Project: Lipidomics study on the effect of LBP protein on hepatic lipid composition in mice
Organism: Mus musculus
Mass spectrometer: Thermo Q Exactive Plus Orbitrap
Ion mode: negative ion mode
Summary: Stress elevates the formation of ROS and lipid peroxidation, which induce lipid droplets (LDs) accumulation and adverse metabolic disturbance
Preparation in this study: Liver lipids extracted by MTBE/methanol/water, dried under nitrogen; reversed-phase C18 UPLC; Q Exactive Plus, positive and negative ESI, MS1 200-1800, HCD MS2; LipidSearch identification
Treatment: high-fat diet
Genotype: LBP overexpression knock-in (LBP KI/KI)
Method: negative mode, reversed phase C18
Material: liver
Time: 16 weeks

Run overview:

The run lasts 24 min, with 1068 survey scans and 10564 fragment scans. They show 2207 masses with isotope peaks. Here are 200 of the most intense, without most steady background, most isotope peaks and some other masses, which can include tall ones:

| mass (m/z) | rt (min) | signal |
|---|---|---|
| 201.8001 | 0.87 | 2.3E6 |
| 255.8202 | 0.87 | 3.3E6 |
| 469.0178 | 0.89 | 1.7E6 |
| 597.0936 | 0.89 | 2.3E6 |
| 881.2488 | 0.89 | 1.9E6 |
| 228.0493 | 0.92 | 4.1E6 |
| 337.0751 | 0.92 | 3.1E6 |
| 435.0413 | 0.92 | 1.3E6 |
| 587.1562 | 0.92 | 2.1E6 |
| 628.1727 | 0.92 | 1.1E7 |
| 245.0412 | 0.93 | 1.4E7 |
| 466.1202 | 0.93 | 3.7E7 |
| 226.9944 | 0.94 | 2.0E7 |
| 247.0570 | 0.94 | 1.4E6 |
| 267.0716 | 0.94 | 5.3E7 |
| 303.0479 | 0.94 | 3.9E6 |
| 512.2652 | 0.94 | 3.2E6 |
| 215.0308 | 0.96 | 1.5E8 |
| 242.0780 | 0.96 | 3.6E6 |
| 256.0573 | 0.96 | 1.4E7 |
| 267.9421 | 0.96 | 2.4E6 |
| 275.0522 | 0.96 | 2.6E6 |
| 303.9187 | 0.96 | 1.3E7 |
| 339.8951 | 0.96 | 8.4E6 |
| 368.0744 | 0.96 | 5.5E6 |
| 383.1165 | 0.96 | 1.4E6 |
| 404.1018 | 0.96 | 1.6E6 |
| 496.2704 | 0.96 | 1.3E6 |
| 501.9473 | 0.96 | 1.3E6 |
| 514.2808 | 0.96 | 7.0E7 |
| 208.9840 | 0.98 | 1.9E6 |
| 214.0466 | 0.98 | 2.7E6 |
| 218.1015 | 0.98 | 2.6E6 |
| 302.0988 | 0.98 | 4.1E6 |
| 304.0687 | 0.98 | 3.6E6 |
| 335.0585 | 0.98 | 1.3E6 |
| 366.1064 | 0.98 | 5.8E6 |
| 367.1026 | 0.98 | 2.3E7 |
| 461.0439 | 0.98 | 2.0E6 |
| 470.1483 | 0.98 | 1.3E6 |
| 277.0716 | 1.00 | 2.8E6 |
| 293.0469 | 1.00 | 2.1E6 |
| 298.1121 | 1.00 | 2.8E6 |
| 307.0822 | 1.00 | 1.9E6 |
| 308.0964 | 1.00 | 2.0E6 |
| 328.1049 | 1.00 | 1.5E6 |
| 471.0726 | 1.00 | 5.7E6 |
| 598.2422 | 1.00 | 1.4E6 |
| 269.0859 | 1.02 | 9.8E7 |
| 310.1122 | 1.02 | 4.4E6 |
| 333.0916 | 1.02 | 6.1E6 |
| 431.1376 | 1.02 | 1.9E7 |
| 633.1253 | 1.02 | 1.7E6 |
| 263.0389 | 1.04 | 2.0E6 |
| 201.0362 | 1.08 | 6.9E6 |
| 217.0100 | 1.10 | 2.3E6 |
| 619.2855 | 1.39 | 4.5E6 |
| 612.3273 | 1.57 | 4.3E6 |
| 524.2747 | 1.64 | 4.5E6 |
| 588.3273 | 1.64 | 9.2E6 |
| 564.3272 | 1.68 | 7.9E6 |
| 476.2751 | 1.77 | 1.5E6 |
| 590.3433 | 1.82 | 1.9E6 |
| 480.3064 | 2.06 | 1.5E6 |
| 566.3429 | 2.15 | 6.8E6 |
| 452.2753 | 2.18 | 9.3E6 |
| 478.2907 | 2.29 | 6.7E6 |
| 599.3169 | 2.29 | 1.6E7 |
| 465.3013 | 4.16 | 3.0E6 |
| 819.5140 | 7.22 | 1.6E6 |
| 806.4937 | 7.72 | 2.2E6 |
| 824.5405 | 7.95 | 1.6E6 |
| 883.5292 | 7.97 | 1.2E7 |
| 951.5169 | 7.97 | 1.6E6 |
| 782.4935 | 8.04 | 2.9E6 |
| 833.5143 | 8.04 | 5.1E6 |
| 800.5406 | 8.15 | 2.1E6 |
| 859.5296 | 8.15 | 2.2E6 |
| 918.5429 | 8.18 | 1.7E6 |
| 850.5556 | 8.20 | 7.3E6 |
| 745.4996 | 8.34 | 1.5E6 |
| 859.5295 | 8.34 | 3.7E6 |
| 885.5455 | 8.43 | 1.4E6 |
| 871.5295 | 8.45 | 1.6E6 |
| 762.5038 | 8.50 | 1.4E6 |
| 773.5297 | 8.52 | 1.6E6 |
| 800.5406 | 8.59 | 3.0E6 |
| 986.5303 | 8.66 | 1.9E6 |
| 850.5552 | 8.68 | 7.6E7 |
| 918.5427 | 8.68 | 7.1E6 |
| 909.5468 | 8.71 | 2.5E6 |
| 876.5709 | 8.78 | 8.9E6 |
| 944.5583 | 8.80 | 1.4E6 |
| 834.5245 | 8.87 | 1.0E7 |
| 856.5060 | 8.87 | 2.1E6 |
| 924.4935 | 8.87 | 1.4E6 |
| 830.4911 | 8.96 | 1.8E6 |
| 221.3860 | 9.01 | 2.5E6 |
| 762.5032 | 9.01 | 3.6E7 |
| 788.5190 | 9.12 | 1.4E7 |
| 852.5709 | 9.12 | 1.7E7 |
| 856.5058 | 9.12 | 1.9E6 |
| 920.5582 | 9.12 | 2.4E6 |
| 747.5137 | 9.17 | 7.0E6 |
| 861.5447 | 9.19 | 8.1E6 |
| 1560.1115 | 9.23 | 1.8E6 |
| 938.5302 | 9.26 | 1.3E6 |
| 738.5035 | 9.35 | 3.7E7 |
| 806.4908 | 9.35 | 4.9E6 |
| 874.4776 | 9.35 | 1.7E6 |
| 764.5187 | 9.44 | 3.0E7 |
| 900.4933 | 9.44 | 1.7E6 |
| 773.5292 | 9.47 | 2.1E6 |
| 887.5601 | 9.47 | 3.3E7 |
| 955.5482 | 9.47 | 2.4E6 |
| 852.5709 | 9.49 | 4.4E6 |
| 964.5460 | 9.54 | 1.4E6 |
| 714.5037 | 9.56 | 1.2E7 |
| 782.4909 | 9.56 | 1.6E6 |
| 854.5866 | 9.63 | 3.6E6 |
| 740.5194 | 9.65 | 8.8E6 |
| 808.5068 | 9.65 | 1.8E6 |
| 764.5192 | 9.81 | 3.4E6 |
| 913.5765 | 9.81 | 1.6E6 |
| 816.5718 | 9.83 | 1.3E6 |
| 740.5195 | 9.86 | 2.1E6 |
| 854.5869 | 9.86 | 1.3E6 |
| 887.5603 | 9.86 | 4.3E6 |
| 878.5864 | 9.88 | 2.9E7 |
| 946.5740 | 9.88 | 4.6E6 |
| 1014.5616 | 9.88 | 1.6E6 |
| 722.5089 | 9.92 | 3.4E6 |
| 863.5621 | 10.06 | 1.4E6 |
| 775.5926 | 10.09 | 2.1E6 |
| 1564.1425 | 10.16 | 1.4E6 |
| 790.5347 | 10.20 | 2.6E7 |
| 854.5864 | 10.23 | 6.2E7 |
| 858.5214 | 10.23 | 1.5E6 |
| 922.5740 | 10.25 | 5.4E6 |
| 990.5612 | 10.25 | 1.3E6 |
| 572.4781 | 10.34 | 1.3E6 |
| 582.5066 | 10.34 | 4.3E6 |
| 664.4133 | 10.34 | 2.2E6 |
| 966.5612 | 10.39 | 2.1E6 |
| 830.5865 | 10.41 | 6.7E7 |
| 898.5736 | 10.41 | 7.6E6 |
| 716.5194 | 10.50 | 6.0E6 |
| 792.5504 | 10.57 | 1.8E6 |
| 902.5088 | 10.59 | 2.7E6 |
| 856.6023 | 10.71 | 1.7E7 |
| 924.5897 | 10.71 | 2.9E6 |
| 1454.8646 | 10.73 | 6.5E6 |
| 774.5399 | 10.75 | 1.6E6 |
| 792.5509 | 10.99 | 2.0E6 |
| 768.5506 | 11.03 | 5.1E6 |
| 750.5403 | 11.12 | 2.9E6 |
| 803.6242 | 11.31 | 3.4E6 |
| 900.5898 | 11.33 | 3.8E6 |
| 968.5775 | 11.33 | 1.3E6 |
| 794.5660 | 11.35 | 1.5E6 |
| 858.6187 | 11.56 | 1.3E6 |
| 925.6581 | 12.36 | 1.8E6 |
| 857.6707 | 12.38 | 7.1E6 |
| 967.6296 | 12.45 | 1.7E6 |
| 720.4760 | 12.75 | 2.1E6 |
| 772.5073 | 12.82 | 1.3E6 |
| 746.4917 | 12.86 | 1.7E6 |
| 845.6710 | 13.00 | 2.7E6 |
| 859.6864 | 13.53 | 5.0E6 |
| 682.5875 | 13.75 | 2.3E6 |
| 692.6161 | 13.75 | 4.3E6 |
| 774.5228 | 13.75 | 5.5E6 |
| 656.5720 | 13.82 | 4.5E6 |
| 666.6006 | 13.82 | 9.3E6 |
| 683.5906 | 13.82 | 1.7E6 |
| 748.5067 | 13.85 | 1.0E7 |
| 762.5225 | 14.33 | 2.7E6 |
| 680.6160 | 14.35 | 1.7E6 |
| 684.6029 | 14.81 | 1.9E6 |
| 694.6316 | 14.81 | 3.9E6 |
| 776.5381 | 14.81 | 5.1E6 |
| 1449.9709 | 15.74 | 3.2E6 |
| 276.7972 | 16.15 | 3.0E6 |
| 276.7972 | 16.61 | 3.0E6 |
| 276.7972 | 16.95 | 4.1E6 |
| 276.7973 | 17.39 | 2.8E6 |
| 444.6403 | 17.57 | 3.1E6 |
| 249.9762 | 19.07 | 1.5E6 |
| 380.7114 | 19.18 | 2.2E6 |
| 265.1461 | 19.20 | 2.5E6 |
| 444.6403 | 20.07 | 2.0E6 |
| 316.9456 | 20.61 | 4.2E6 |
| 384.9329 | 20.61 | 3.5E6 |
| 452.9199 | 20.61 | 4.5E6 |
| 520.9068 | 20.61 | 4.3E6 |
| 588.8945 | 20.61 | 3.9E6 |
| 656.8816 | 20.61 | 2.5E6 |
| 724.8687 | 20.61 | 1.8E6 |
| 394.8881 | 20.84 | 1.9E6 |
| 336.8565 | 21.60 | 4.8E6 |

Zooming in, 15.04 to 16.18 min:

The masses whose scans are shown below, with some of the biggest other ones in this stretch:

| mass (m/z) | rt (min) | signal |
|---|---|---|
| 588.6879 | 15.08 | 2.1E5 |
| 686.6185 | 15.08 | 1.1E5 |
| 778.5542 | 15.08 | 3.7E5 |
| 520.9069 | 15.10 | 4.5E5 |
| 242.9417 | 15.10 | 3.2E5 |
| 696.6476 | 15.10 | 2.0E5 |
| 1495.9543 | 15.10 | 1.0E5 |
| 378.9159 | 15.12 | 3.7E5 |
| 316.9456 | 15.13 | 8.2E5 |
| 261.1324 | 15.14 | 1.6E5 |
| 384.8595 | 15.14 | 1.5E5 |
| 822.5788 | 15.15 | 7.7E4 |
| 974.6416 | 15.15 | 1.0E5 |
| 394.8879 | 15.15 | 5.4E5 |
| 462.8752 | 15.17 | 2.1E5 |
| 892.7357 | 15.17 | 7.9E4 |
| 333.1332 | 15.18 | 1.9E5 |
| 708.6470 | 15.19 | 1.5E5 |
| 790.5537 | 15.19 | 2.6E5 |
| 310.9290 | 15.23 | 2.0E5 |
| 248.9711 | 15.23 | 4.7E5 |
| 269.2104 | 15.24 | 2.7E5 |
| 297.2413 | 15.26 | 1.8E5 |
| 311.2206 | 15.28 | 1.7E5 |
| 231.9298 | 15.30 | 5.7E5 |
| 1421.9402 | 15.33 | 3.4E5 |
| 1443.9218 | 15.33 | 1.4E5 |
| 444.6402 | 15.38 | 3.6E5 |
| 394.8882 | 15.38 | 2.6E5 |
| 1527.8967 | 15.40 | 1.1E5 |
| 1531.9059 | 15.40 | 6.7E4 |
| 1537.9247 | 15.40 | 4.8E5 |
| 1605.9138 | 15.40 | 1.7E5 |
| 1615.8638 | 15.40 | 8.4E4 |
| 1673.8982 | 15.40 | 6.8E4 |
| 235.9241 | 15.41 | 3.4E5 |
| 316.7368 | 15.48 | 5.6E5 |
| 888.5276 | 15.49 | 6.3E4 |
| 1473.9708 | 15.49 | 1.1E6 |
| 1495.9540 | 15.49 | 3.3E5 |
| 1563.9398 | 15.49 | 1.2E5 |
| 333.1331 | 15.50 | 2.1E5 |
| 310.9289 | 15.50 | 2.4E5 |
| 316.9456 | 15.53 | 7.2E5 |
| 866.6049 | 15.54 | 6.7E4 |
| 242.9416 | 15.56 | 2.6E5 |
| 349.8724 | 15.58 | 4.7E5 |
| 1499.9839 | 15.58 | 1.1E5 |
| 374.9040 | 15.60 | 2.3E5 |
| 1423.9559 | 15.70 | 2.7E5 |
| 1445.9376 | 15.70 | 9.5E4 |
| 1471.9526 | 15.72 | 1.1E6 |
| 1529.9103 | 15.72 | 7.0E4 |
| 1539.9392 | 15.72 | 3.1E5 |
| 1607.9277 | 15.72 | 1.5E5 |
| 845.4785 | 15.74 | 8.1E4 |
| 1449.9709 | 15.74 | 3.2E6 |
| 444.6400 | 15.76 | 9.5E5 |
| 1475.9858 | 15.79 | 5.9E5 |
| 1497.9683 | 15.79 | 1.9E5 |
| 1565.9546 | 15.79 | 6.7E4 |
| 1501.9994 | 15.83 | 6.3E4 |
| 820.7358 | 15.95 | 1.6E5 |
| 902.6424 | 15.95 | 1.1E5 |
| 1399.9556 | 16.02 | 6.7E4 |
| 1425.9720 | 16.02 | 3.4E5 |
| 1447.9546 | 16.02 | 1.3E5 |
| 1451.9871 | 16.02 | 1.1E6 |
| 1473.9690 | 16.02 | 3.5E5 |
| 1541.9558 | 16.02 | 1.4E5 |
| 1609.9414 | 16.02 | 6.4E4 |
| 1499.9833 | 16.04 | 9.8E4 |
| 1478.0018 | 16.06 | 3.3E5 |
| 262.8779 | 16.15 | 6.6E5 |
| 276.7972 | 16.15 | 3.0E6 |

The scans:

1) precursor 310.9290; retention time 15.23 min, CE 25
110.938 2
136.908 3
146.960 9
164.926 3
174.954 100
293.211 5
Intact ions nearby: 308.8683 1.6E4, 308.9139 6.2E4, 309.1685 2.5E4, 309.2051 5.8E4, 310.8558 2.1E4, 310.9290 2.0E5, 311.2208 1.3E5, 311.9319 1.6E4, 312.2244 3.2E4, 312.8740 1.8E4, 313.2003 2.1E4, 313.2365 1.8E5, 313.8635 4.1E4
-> Reads as inorganic or metal-containing ion. Estimated probability 0.80.

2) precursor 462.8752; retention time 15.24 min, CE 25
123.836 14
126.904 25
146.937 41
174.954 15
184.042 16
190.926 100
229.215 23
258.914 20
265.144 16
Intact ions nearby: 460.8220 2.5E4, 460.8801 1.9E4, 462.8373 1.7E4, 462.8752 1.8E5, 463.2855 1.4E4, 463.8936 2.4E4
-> Reads as inorganic or metal-containing ion. Estimated probability 0.80.

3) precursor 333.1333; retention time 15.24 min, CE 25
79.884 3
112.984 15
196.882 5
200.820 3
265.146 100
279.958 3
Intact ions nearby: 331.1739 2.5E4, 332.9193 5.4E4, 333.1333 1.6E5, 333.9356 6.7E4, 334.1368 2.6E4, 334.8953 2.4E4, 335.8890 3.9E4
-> Tentatively Dodecyl sulfate, CCCCCCCCCCCCOS(=O)(=O)O or a related isomer (C12H26O4S, [M-H+HCOONa]-). Another ion of the same compound would help confirm this. Estimated probability 0.68.
Annotated peaks:
- 112.984 C2H2NaO4-
- 265.146 C12H25O4S- loss of CHNaO2

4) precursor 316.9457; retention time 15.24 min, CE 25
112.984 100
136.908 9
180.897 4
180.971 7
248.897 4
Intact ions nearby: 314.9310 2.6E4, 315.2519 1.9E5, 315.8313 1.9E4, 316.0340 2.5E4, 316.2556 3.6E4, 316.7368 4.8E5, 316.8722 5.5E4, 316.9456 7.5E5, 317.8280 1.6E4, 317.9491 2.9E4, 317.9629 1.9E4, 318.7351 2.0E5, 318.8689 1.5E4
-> Reads as inorganic or metal-containing ion. Estimated probability 0.80.

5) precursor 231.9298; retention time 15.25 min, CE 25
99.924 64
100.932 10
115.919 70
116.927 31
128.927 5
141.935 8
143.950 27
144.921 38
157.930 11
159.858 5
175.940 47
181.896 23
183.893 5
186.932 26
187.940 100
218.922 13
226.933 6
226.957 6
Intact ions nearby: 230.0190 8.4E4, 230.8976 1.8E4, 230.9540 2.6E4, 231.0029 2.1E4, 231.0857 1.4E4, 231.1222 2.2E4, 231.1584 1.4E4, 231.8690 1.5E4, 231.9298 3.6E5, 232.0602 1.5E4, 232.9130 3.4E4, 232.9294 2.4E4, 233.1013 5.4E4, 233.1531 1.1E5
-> Reads as inorganic or metal-containing ion. Estimated probability 0.80.

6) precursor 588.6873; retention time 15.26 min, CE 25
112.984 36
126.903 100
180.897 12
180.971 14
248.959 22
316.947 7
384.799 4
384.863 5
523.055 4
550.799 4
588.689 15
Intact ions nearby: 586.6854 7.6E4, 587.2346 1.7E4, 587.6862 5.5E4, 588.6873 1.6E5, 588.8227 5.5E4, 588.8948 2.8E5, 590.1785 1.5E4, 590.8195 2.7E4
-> Reads as inorganic or metal-containing ion. Estimated probability 0.80. The spectrum may be mixed.

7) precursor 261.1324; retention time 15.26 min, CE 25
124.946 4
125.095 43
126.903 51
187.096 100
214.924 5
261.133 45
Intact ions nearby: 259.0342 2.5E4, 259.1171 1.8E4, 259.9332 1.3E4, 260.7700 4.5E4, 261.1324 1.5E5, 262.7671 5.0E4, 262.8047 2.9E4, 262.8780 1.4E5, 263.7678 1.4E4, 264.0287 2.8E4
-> Tentative composition C12H21O6-. This scan alone may not settle the call. Estimated probability 0.83.
Annotated peaks:
- 187.096 C9H15O4- loss of C3H6O2
- 261.133 C12H21O6- (precursor)

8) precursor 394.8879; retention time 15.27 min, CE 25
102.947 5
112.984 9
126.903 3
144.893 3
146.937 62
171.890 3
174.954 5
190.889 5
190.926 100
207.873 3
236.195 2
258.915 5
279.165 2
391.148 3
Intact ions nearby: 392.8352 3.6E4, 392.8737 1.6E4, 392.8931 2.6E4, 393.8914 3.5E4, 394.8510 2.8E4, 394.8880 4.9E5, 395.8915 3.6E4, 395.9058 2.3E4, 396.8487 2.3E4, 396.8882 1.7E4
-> Reads as inorganic or metal-containing ion. Estimated probability 0.80.

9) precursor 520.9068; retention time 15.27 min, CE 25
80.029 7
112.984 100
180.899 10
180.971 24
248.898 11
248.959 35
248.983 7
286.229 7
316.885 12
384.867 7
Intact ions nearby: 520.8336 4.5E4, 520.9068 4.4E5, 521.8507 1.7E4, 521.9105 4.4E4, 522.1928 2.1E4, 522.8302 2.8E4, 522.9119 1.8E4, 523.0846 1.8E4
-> Reads as inorganic or metal-containing ion. Estimated probability 0.80.

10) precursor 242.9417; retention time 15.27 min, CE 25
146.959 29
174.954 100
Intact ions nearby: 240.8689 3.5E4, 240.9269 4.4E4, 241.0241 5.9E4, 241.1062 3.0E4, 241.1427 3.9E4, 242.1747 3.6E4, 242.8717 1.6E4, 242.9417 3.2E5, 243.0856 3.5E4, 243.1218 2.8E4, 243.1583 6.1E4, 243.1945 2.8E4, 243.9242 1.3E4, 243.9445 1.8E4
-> Reads as inorganic or metal-containing ion. This scan alone may not settle the call. Estimated probability 0.78.

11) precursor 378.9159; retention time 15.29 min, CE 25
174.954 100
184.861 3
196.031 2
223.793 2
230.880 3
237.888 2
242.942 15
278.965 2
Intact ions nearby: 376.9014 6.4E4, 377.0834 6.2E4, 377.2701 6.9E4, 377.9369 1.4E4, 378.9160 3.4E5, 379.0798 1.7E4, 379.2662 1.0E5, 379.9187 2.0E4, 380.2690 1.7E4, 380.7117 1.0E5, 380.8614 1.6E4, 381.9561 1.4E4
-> Reads as inorganic or metal-containing ion. This scan alone may not settle the call. Estimated probability 0.78.

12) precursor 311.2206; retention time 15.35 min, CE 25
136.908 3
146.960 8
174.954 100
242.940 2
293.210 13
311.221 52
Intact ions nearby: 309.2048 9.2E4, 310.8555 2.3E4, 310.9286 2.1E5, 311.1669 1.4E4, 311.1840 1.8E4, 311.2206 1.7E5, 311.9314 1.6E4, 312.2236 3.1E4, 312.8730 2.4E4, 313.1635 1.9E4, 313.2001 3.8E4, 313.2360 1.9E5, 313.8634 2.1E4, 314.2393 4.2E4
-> Tentative composition C18H31O4-. Much of the strong signal is not assigned to this ion. The spectrum may be mixed.

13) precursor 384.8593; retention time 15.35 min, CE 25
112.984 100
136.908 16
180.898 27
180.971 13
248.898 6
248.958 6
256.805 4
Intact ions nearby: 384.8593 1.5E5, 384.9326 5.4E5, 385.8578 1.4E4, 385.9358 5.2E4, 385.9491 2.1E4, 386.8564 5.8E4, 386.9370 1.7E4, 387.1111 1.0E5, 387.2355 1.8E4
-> Reads as inorganic or metal-containing ion. Estimated probability 0.80. The spectrum may be mixed.

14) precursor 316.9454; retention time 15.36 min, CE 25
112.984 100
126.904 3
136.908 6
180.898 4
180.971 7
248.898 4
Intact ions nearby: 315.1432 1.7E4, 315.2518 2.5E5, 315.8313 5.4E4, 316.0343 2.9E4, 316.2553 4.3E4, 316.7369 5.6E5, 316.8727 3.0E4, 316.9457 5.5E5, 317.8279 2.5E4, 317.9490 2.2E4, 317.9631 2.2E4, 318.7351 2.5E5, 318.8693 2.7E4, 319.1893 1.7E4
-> Reads as inorganic or metal-containing ion. Estimated probability 0.80. The spectrum may be mixed.

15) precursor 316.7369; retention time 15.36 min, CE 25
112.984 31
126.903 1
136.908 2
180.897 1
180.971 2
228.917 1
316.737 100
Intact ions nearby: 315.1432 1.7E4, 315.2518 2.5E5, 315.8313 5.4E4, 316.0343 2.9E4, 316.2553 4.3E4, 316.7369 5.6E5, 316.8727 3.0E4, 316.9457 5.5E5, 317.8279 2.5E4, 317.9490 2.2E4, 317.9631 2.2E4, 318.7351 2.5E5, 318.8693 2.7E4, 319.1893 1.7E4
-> Reads as inorganic or metal-containing ion. Estimated probability 0.80. The spectrum may be mixed.

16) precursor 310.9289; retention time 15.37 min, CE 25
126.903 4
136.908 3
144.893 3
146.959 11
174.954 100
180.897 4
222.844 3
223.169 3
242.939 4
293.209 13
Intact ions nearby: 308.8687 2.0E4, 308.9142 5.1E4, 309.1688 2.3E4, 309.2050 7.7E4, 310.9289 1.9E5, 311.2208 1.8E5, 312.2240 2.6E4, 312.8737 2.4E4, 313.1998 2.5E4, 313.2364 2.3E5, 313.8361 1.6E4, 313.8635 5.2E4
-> Reads as inorganic or metal-containing ion. Estimated probability 0.80.

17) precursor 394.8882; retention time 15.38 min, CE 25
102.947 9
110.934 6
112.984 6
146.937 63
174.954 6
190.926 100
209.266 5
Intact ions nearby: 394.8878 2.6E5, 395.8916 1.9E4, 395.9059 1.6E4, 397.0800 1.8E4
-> Reads as inorganic or metal-containing ion. Estimated probability 0.80.

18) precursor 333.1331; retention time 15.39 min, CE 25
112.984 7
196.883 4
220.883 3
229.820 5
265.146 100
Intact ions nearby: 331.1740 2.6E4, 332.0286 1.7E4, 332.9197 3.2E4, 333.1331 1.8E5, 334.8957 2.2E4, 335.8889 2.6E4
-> Tentatively Dodecyl sulfate, CCCCCCCCCCCCOS(=O)(=O)O or a related isomer (C12H26O4S, [M-H+HCOONa]-). Another ion of the same compound would help confirm this. Estimated probability 0.64.
Annotated peaks:
- 112.984 C2H2NaO4-
- 265.146 C12H25O4S- loss of CHNaO2

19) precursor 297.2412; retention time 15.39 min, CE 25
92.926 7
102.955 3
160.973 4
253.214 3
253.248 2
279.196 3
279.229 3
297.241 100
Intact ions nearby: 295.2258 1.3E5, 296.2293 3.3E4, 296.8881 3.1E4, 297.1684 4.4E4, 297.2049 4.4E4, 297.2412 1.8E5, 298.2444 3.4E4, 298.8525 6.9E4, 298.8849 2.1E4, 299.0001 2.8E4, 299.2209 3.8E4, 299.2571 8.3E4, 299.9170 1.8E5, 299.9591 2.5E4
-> Reads as inorganic or metal-containing ion. Estimated probability 0.80.

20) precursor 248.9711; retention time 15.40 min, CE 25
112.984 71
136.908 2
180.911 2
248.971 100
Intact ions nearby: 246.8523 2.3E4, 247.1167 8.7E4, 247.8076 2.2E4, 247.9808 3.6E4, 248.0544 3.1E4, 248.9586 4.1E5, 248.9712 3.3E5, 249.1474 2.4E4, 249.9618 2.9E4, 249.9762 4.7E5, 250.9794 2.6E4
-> Reads as inorganic or metal-containing ion. This scan alone may not settle the call. Estimated probability 0.78. The spectrum may be mixed.

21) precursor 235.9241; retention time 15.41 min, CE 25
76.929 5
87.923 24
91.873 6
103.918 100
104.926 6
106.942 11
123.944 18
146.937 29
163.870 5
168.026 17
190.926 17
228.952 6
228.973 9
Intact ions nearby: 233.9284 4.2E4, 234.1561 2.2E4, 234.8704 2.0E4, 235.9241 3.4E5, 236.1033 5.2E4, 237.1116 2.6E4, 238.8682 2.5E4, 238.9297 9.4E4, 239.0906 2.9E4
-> Reads as inorganic or metal-containing ion. Estimated probability 0.80.

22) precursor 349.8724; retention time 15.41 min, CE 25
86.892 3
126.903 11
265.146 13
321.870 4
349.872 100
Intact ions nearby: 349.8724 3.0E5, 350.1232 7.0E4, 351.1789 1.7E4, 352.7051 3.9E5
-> Reads as inorganic or metal-containing ion. This scan alone may not settle the call. Estimated probability 0.78.

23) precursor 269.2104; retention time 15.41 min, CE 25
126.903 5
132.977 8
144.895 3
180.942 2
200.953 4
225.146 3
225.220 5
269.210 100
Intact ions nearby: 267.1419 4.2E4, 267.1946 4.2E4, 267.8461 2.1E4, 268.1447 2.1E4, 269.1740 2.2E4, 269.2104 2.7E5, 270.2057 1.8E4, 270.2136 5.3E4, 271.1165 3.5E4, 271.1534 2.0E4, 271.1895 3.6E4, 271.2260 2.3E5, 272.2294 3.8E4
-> The ion is C16H29O3-. This scan alone may not settle the call.

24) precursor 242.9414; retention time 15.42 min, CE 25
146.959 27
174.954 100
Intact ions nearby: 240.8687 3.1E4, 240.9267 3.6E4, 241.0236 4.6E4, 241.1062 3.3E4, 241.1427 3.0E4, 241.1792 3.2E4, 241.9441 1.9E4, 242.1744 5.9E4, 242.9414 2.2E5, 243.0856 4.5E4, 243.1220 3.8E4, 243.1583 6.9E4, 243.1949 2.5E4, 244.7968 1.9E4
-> Reads as inorganic or metal-containing ion. This scan alone may not settle the call. Estimated probability 0.78.

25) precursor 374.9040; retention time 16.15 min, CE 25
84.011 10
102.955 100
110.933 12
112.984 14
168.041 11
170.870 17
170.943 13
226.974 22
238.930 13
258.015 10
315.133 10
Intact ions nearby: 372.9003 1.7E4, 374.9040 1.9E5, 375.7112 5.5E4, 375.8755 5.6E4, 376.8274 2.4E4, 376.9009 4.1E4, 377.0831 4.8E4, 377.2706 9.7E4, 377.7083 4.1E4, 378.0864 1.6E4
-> Likely salt cluster ion: C5H5O10ClNa5-. Estimated probability 0.97.

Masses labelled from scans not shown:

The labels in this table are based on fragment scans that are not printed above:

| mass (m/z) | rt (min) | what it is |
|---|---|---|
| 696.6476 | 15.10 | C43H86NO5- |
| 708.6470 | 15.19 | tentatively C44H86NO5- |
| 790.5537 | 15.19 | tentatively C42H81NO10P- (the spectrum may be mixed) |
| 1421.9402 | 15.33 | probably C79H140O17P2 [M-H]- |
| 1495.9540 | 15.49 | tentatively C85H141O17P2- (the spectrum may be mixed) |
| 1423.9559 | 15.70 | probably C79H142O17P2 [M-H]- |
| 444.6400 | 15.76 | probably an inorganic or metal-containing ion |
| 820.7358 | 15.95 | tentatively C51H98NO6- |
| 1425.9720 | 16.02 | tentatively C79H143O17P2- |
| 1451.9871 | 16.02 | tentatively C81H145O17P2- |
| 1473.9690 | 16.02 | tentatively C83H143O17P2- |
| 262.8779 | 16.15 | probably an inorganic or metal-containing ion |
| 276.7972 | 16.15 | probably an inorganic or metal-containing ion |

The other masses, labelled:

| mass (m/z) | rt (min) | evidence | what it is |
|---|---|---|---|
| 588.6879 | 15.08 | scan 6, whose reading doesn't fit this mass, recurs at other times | not assigned (perhaps background, or a peak's tail) |
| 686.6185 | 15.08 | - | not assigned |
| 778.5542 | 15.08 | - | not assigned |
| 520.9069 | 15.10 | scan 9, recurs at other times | probably an inorganic or metal-containing ion (perhaps background, or a peak's tail) |
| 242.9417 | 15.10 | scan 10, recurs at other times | probably an inorganic or metal-containing ion (perhaps background, or a peak's tail) |
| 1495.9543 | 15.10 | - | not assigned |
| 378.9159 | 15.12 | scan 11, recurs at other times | probably an inorganic or metal-containing ion (perhaps background, or a peak's tail) |
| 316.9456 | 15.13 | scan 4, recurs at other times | probably an inorganic or metal-containing ion (perhaps background, or a peak's tail) |
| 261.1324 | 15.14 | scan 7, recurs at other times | tentatively C12H21O6- (perhaps background, or a peak's tail) |
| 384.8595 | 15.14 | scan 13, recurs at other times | probably an inorganic or metal-containing ion (perhaps background, or a peak's tail) |
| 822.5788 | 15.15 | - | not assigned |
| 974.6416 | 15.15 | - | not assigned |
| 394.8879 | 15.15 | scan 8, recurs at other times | probably an inorganic or metal-containing ion (perhaps background, or a peak's tail) |
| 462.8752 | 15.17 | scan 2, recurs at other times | probably an inorganic or metal-containing ion (perhaps background, or a peak's tail) |
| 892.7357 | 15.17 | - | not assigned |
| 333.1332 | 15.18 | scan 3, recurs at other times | tentatively Dodecyl sulfate or an isomer, C12H26O4S [M-H+HCOONa]-, usually a lab contaminant (perhaps background, or a peak's tail) |
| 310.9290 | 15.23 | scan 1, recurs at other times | probably an inorganic or metal-containing ion (perhaps background, or a peak's tail) |
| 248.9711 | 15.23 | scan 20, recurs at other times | probably an inorganic or metal-containing ion (perhaps background, or a peak's tail) |
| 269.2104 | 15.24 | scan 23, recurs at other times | probably C16H29O3- (perhaps background, or a peak's tail) |
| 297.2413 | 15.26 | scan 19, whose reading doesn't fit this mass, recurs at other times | not assigned (perhaps background, or a peak's tail) |
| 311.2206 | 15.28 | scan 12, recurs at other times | tentatively C18H31O4- (the spectrum may be mixed) (perhaps background, or a peak's tail) |
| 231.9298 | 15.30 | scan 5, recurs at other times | probably an inorganic or metal-containing ion (perhaps background, or a peak's tail) |
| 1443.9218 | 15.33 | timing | probably [M+Na-2H]- of the molecule that gives 1421.9402 (C79H140O17P2) |
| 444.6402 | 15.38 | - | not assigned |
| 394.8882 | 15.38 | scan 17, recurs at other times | probably an inorganic or metal-containing ion (perhaps background, or a peak's tail) |
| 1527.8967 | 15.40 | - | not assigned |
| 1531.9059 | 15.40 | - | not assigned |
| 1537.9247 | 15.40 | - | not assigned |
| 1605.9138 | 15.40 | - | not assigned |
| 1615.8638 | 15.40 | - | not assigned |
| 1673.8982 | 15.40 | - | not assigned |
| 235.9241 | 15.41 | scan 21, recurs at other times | probably an inorganic or metal-containing ion (perhaps background, or a peak's tail) |
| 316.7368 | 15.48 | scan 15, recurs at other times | probably an inorganic or metal-containing ion (perhaps background, or a peak's tail) |
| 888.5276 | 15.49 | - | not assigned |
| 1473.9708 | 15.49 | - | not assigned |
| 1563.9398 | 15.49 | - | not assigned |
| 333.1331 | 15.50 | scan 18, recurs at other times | tentatively Dodecyl sulfate or an isomer, C12H26O4S [M-H+HCOONa]-, usually a lab contaminant (perhaps background, or a peak's tail) |
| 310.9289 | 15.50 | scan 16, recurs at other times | probably an inorganic or metal-containing ion (perhaps background, or a peak's tail) |
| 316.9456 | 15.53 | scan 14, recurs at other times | probably an inorganic or metal-containing ion (perhaps background, or a peak's tail) |
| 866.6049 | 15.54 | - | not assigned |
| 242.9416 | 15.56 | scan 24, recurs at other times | probably an inorganic or metal-containing ion (perhaps background, or a peak's tail) |
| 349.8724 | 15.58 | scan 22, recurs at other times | probably an inorganic or metal-containing ion (perhaps background, or a peak's tail) |
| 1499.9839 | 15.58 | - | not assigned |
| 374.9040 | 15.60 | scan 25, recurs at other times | probably a salt cluster ion (perhaps background, or a peak's tail) |
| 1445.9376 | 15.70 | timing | probably [M+Na-2H]- of the molecule that gives 1423.9559 (C79H142O17P2) |
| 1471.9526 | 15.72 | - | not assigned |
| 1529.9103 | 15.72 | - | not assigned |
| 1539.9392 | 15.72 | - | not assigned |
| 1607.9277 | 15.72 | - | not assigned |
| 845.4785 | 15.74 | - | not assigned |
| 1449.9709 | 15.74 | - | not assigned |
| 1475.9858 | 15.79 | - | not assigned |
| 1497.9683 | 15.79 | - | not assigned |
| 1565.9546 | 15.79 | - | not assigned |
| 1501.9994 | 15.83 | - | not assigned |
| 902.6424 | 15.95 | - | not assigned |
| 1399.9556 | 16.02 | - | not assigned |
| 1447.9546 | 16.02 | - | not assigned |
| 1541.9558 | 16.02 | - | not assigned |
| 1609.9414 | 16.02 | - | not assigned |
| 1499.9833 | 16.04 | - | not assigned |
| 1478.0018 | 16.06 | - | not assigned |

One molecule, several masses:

- At 15.33 min, 2 masses probably come from one molecule, C79H140O17P2: 1421.9402 [M-H]- and 1443.9218 [M+Na-2H]-.
- At 15.70 min, 2 masses probably come from one molecule, C79H142O17P2: 1423.9559 [M-H]- and 1445.9376 [M+Na-2H]-.